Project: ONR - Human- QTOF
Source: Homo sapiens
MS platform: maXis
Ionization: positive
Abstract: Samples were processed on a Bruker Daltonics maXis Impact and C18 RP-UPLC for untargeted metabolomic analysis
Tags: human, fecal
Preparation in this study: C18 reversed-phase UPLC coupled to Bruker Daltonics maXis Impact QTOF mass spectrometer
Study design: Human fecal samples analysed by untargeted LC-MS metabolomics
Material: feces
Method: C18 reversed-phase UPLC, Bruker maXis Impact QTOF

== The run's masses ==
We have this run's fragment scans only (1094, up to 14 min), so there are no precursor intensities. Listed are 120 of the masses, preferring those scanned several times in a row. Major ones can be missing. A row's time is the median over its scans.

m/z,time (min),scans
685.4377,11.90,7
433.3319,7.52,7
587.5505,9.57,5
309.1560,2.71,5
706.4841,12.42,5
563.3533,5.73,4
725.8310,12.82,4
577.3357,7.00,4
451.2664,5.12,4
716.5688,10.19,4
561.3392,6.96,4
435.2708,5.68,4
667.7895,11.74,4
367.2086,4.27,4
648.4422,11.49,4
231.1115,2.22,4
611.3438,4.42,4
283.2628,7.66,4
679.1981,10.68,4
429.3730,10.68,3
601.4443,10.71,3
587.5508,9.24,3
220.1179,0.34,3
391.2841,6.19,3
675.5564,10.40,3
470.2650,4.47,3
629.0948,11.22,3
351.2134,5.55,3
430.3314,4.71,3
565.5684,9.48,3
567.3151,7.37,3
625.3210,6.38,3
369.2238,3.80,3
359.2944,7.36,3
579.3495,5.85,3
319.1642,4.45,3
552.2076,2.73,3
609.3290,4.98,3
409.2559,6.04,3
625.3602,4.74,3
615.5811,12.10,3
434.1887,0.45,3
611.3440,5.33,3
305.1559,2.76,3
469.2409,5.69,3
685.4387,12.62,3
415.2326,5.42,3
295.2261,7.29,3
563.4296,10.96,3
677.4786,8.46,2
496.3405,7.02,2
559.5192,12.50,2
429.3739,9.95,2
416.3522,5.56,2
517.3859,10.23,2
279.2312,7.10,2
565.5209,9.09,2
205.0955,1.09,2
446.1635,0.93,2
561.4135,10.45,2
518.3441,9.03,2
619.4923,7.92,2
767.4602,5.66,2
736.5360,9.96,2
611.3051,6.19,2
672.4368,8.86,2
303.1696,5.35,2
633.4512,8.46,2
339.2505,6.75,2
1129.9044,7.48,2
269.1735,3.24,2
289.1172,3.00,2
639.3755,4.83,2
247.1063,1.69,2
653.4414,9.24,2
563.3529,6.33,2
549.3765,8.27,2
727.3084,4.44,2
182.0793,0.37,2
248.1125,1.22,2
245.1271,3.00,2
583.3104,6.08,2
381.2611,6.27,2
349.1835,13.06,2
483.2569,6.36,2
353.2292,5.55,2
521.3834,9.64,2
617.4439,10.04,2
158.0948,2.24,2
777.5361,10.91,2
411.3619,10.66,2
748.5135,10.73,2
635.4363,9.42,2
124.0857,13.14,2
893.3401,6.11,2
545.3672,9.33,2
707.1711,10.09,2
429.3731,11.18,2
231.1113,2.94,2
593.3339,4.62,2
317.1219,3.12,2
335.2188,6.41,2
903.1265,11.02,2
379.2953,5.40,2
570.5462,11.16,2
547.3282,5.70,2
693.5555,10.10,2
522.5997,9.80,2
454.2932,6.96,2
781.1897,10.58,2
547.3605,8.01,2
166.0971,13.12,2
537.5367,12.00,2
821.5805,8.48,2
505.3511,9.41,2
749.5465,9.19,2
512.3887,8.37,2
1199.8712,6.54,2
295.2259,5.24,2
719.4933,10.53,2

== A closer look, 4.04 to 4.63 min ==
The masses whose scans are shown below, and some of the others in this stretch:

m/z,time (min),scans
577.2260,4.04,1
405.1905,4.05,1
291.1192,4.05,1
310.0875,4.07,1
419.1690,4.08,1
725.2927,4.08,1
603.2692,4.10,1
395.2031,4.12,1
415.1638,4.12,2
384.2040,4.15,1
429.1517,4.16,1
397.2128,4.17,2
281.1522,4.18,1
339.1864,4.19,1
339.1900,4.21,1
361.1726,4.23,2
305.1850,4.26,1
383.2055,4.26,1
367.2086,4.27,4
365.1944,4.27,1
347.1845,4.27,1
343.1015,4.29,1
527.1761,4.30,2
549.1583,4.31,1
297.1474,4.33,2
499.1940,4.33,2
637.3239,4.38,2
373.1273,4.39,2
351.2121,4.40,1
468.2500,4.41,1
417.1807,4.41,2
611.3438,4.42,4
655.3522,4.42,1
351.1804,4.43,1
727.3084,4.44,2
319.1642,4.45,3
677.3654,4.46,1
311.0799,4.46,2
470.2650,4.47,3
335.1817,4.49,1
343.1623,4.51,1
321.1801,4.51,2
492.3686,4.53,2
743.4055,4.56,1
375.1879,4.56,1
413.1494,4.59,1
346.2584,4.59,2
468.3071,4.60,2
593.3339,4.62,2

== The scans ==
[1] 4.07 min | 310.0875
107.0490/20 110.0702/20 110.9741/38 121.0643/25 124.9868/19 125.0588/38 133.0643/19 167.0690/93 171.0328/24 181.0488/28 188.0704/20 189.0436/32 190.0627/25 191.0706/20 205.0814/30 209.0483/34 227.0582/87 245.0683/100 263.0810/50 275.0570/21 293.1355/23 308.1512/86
Formula: undetermined. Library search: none.

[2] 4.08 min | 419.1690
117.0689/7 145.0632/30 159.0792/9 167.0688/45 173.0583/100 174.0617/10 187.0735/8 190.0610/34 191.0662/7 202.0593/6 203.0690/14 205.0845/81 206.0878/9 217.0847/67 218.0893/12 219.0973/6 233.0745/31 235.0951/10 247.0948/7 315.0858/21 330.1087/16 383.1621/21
Formula C22H26O8, ion [M+H]+. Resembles syringaresinol (COc1cc(C2OCC3C(c4cc(OC)c(O)c(OC)c4)OCC23)cc(OC)c1O) but not peak for peak; possibly an isomer.
Assigned peaks: m/z 315.0858 C17H15O6+; m/z 235.0951 C13H15O4+; m/z 217.0847 C13H13O3+; m/z 205.0845 C12H13O3+; m/z 203.0690 C12H11O3+; m/z 187.0735 C12H11O2+; m/z 173.0583 C11H9O2+; m/z 167.0688 C9H11O3+; m/z 159.0792 C11H11O+; m/z 145.0632 C10H9O+; m/z 117.0689 C9H9+

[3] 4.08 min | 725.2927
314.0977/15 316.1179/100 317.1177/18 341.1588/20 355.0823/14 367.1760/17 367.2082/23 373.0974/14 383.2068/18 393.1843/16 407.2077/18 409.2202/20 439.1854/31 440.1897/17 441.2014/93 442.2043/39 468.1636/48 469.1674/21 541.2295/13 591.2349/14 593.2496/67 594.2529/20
Mass differences fit C5H8O4 to 593.2496. Ranked ion formulas (unconfirmed): C35H50O14P+ 0.10. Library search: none.

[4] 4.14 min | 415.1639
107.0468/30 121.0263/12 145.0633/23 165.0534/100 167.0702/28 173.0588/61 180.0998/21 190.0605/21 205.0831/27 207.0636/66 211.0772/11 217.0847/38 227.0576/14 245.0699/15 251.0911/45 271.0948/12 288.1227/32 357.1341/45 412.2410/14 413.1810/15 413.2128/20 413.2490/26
Likely metal adduct ion. A better scan would help confirm this.

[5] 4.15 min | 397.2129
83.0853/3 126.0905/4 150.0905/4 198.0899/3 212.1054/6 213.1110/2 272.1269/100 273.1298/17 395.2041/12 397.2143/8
Best ion formula, uncertain: C23H29N2O4+.
Assigned peaks: m/z 272.1269 C16H18NO3+; m/z 212.1054 C14H14NO+; m/z 150.0905 C9H12NO+; m/z 126.0905 C7H12NO+

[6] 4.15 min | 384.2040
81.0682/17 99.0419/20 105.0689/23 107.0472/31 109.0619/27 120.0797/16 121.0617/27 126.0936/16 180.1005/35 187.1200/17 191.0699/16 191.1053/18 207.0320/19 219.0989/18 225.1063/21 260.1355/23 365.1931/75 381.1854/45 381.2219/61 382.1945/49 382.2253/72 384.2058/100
By mass alone: 120.0797 C8H10N+, 105.0689 C8H9+. Possible markers: 120.0797 (phenylalanine immonium). Formula: undetermined. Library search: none.

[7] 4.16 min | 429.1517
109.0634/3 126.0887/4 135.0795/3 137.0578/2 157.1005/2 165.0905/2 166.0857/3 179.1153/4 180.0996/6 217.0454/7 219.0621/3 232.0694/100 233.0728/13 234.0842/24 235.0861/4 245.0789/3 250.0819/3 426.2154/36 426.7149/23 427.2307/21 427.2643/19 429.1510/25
[M+Na]+ of C21H26O8; best candidate, uncertain: COc1cc(C(O)C(CO)Oc2c(OC)cc(C=CCO)cc2OC)ccc1O. A better scan would help confirm this.
Possible structures for C21H26O8 [M+Na]+ (probability): COc1cc(C(O)C(CO)Oc2c(OC)cc(C=CCO)cc2OC)ccc1O, p=54%; COc1ccc(C(O)C(CO)Oc2c(OC)cc(C=CCO)cc2OC)cc1O, p=3%; none of these, p=43%
Assigned peaks: m/z 429.1510 C21H26NaO8+ (precursor); m/z 217.0454 C10H10NaO4+

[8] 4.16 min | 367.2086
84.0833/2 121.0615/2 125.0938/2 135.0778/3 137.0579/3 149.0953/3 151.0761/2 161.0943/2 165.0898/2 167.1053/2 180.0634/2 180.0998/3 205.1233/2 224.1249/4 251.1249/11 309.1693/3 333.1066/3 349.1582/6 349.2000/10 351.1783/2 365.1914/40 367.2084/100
Best ion formula, uncertain: C18H32NaO6+. A better scan would help confirm this.

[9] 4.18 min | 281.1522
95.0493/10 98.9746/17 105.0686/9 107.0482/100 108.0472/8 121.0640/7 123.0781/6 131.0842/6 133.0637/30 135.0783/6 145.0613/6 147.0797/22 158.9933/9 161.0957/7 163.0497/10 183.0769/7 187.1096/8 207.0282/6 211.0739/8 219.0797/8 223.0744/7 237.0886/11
The ion is C19H21O2+.
Possible structures (probability): 4-[7-(4-hydroxyphenyl)hepta-1,6-dienyl]phenol, Oc1ccc(C=CCCCC=Cc2ccc(O)cc2)cc1 as [M+H]+, p=7%; 1,7-bis(4-hydroxyphenyl)-(6E)-6-hepten-3-ol, Oc1ccc(C=CCCC(O)CCc2ccc(O)cc2)cc1 as [M+H-H2O]+, p=5%; none of these, p=88%
Assigned peaks: m/z 237.0886 C16H13O2+ (C3H8 lost); m/z 223.0744 C15H11O2+ (C4H10 lost); m/z 219.0797 C16H11O+; m/z 211.0739 C14H11O2+ (C5H10 lost); m/z 187.1096 C13H15O+ (C6H6O lost); m/z 161.0957 C11H13O+; m/z 147.0797 C10H11O+; m/z 135.0783 C9H11O+; m/z 133.0637 C9H9O+; m/z 131.0842 C10H11+; m/z 123.0781 C8H11O+; m/z 121.0640 C8H9O+; m/z 107.0482 C7H7O+; m/z 105.0686 C8H9+; m/z 95.0493 C6H7O+

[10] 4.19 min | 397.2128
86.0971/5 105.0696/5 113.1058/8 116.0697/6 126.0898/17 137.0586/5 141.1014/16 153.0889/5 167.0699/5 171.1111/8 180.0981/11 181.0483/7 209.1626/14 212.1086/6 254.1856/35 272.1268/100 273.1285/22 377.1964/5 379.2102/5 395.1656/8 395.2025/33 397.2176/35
By mass alone: 116.0697 C5H10NO2+, 113.1058 C6H13N2+, 86.0971 C5H12N+. Formula: undetermined. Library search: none.

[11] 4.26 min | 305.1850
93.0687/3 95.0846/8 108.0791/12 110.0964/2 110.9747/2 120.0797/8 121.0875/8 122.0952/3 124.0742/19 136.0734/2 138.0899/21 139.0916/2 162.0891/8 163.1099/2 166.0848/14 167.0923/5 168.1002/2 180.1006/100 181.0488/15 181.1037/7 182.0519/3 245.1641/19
The ion is C17H25N2O3+.
Assigned peaks: m/z 245.1641 C15H21N2O+ (C2H4O2 lost); m/z 180.1006 C10H14NO2+; m/z 166.0848 C9H12NO2+; m/z 162.0891 C10H12NO+; m/z 138.0899 C8H12NO+; m/z 124.0742 C7H10NO+; m/z 120.0797 C8H10N+; m/z 108.0791 C7H10N+; m/z 95.0846 C7H11+

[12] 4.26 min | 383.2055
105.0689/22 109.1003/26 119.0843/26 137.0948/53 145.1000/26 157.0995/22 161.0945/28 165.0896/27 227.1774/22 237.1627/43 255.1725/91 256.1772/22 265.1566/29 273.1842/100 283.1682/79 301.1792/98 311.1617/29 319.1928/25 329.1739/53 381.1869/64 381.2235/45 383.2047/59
Likely formula C20H30O7 ([M+H]+, ion C20H31O7+).
Assigned peaks: m/z 383.2047 C20H31O7+ (precursor); m/z 329.1739 C20H25O4+ (3 H2O lost); m/z 311.1617 C20H23O3+; m/z 301.1792 C19H25O3+; m/z 283.1682 C19H23O2+; m/z 273.1842 C18H25O2+; m/z 265.1566 C19H21O+; m/z 255.1725 C18H23O+; m/z 237.1627 C18H21+; m/z 227.1774 C17H23+; m/z 165.0896 C10H13O2+; m/z 161.0945 C11H13O+; m/z 157.0995 C12H13+; m/z 145.1000 C11H13+; m/z 137.0948 C9H13O+; m/z 119.0843 C9H11+; m/z 109.1003 C8H13+; m/z 105.0689 C8H9+

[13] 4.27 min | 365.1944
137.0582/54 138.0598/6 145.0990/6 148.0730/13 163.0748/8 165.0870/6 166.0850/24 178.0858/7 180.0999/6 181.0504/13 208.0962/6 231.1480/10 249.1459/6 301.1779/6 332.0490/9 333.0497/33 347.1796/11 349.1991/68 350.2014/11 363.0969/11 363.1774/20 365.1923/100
Best ion formula, uncertain: C20H29O6+. This ion alone may not settle the call.

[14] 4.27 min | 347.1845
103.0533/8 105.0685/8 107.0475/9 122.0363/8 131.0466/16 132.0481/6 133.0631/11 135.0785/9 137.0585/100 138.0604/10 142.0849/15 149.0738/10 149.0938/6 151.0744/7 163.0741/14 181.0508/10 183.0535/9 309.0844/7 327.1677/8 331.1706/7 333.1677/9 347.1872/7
Likely formula C20H26O5 ([M+H]+, ion C20H27O5+).
Possible structures for C20H26O5 [M+H]+ (probability): COc1cc(CCC(O)CC(O)CCc2ccc(O)cc2)ccc1O, p=34%; COc1cc(CC(C)OC(C)Cc2ccc(O)c(OC)c2)ccc1O, p=11%; none of these, p=55%
Assigned peaks: m/z 333.1677 C19H25O5+ (CH2 lost); m/z 163.0741 C10H11O2+; m/z 151.0744 C9H11O2+; m/z 149.0938 C10H13O+; m/z 137.0585 C8H9O2+; m/z 135.0785 C9H11O+; m/z 133.0631 C9H9O+; m/z 131.0466 C9H7O+; m/z 107.0475 C7H7O+; m/z 105.0685 C8H9+; m/z 103.0533 C8H7+

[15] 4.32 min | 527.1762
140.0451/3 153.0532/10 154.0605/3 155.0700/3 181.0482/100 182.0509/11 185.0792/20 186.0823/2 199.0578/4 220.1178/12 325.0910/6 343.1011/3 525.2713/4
Tentatively COc1cc(C(=O)OCC2OC(Oc3cc(OC)c(OC)c(OC)c3)C(O)C(O)C2O)cc(OC)c1O or a related isomer (C24H30O13, [M+H]+). Class: Tannins.
Possible structures for C24H30O13 [M+H]+ (probability): COc1cc(C(=O)OCC2OC(Oc3cc(OC)c(OC)c(OC)c3)C(O)C(O)C2O)cc(OC)c1O, p=12%; COc1cc(OC)c(OC2OC(COC(=O)c3cc(OC)c(O)c(OC)c3)C(O)C(O)C2O)c(OC)c1 (in silico), p=4%; none of these, p=84%
Assigned peaks: m/z 325.0910 C15H17O8+; m/z 199.0578 C9H11O5+; m/z 185.0792 C9H13O4+; m/z 181.0482 C9H9O4+; m/z 153.0532 C8H9O3+

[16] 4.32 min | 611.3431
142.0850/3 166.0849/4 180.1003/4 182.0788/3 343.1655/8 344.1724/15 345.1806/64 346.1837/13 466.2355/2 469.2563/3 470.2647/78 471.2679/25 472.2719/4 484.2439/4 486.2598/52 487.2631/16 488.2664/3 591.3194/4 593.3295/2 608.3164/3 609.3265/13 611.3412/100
Best ion formula, uncertain: C33H47N4O7+.
Assigned peaks: m/z 611.3412 C33H47N4O7+ (precursor); m/z 344.1724 C22H22N3O+; m/z 343.1655 C24H23O2+; m/z 180.1003 C10H14NO2+; m/z 166.0849 C9H12NO2+

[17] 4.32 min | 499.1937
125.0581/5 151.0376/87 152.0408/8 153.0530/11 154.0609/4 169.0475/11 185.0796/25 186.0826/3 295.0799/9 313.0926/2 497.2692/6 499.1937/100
Likely formula C25H32O9 ([M+Na]+, ion C25H32NaO9+). This ion alone may not settle the call.
Assigned peaks: m/z 499.1937 C25H32NaO9+ (precursor); m/z 295.0799 C14H15O7+; m/z 185.0796 C9H13O4+; m/z 169.0475 C8H9O4+; m/z 153.0530 C8H9O3+; m/z 151.0376 C8H7O3+; m/z 125.0581 C7H9O2+

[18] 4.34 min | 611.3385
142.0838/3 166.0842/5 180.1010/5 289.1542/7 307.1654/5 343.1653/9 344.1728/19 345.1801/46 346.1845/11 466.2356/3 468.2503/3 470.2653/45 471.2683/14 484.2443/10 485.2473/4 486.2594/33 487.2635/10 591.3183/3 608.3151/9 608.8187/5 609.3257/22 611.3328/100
Best ion formula, uncertain: C33H47N4O7+.
Assigned peaks: m/z 470.2653 C31H36NO3+; m/z 468.2503 C31H34NO3+; m/z 466.2356 C31H32NO3+; m/z 344.1728 C22H22N3O+; m/z 343.1653 C24H23O2+; m/z 307.1654 C21H23O2+; m/z 180.1010 C10H14NO2+; m/z 166.0842 C9H12NO2+

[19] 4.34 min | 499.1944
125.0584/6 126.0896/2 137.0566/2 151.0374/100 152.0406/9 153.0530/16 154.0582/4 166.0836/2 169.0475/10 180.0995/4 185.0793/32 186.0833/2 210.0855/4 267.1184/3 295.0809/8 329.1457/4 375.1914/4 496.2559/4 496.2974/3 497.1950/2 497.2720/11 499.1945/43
Likely formula C25H32O9 ([M+Na]+, ion C25H32NaO9+). This ion alone may not settle the call.
Assigned peaks: m/z 499.1945 C25H32NaO9+ (precursor); m/z 329.1457 C21H22NaO2+; m/z 295.0809 C14H15O7+; m/z 185.0793 C9H13O4+; m/z 169.0475 C8H9O4+; m/z 153.0530 C8H9O3+; m/z 151.0374 C8H7O3+; m/z 125.0584 C7H9O2+

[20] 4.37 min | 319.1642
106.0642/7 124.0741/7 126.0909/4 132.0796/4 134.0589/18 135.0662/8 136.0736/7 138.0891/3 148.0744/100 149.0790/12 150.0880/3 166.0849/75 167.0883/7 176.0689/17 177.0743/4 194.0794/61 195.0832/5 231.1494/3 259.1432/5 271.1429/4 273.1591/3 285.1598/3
Likely formula C17H22N2O4 ([M+H]+, ion C17H23N2O4+).
Assigned peaks: m/z 259.1432 C15H19N2O2+ (C2H4O2 lost); m/z 194.0794 C10H12NO3+; m/z 176.0689 C10H10NO2+; m/z 166.0849 C9H12NO2+; m/z 148.0744 C9H10NO+; m/z 136.0736 C8H10NO+; m/z 134.0589 C8H8NO+; m/z 132.0796 C9H10N+; m/z 124.0741 C7H10NO+; m/z 106.0642 C7H8N+

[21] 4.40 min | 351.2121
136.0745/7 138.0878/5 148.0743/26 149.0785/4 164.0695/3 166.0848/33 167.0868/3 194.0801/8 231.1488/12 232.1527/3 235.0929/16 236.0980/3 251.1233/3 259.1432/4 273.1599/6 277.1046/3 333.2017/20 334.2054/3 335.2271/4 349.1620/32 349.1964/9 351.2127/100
Formula: undetermined. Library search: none.

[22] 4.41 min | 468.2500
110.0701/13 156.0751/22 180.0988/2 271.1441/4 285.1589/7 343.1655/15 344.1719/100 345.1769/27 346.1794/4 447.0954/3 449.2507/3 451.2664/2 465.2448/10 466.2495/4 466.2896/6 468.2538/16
Ranked ion formulas (unconfirmed): C26H34N3O5+ 0.27. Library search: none.

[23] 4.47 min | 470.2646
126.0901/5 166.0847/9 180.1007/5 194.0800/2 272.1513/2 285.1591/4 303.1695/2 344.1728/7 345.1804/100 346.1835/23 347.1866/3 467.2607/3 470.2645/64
Ranked ion formulas (unconfirmed): C26H36N3O5+ 0.09. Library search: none.

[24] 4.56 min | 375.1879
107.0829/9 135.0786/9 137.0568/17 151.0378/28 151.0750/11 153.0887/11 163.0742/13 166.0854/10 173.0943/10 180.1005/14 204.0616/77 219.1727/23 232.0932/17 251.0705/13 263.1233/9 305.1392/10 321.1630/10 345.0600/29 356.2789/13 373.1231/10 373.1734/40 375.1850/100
Formula: undetermined. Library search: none.

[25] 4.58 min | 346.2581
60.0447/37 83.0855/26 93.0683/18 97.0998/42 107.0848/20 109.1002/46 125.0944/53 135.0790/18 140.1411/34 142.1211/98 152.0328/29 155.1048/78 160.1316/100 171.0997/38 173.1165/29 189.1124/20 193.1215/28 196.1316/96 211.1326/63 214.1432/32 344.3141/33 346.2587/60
Likely formula C18H35NO5 ([M+H]+, ion C18H36NO5+).
Assigned peaks: m/z 346.2587 C18H36NO5+ (precursor); m/z 214.1432 C11H20NO3+; m/z 173.1165 C9H17O3+; m/z 171.0997 C9H15O3+; m/z 160.1316 C8H18NO2+; m/z 155.1048 C9H15O2+; m/z 142.1211 C8H16NO+; m/z 140.1411 C9H18N+; m/z 135.0790 C9H11O+; m/z 125.0944 C8H13O+; m/z 109.1002 C8H13+; m/z 107.0848 C8H11+; m/z 97.0998 C7H13+; m/z 93.0683 C7H9+; m/z 83.0855 C6H11+; m/z 60.0447 C2H6NO+

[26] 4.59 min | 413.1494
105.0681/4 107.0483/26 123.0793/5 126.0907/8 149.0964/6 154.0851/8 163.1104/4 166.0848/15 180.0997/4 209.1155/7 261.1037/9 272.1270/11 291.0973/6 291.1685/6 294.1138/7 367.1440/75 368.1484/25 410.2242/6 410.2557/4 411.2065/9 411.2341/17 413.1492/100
Mass differences fit C2H8NO4P to 272.1270. Ranked ion formulas (unconfirmed): C22H25N2O4S+ 0.22. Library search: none.

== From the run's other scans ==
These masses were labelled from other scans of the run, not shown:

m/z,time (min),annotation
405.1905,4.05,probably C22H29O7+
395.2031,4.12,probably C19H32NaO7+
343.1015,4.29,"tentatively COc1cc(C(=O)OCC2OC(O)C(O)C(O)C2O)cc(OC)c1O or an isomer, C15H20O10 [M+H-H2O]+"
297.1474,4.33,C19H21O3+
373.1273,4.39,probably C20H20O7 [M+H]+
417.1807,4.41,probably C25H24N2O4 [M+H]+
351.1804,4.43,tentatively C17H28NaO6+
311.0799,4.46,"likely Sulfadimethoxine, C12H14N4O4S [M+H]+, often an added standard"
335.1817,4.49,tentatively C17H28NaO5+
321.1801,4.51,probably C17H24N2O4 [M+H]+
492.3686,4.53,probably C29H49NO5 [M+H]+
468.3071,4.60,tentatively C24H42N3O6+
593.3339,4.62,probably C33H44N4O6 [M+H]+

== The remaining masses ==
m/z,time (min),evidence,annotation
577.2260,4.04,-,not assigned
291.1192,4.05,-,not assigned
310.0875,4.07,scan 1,not assigned
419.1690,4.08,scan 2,"tentatively syringaresinol or an isomer, C22H26O8 [M+H]+"
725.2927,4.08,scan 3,not assigned
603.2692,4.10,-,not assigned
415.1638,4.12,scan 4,probably a metal adduct ion
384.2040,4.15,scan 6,not assigned
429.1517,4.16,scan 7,"tentatively COc1cc(C(O)C(CO)Oc2c(OC)cc(C=CCO)cc2OC)ccc1O, C21H26O8 [M+Na]+"
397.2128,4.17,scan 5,tentatively C23H29N2O4+
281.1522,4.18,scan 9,C19H21O2+
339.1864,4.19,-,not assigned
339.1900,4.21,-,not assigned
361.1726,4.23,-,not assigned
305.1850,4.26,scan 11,C17H25N2O3+
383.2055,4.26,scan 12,probably C20H30O7 [M+H]+
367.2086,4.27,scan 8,tentatively C18H32NaO6+
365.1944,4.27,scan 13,tentatively C20H29O6+
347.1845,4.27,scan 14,probably C20H26O5 [M+H]+
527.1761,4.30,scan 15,"tentatively COc1cc(C(=O)OCC2OC(Oc3cc(OC)c(OC)c(OC)c3)C(O)C(O)C2O)cc(OC)c1O or an isomer, C24H30O13 [M+H]+"
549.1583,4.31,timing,probably [M+Na]+ of the molecule that gives 527.1761 (C24H30O13)
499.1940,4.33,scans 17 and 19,probably C25H32O9 [M+Na]+
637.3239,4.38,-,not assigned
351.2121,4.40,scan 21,not assigned
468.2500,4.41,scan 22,not assigned
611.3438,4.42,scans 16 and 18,tentatively C33H47N4O7+
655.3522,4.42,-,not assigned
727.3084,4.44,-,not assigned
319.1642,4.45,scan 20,probably C17H22N2O4 [M+H]+
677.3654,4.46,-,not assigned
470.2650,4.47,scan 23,not assigned
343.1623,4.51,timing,probably [M+Na]+ of the molecule that gives 321.1801 (C17H24N2O4)
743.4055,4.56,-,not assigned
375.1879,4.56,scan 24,not assigned
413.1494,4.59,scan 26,not assigned
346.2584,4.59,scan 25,probably C18H35NO5 [M+H]+

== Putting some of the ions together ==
- At 4.30 min, 2 masses probably come from one molecule, tentatively COc1cc(C(=O)OCC2OC(Oc3cc(OC)c(OC)c(OC)c3)C(O)C(O)C2O)cc(OC)c1O or an isomer (C24H30O13): 527.1761 [M+H]+ and 549.1583 [M+Na]+.
- At 4.51 min, 2 masses probably come from one molecule, C17H24N2O4: 321.1801 [M+H]+ and 343.1623 [M+Na]+.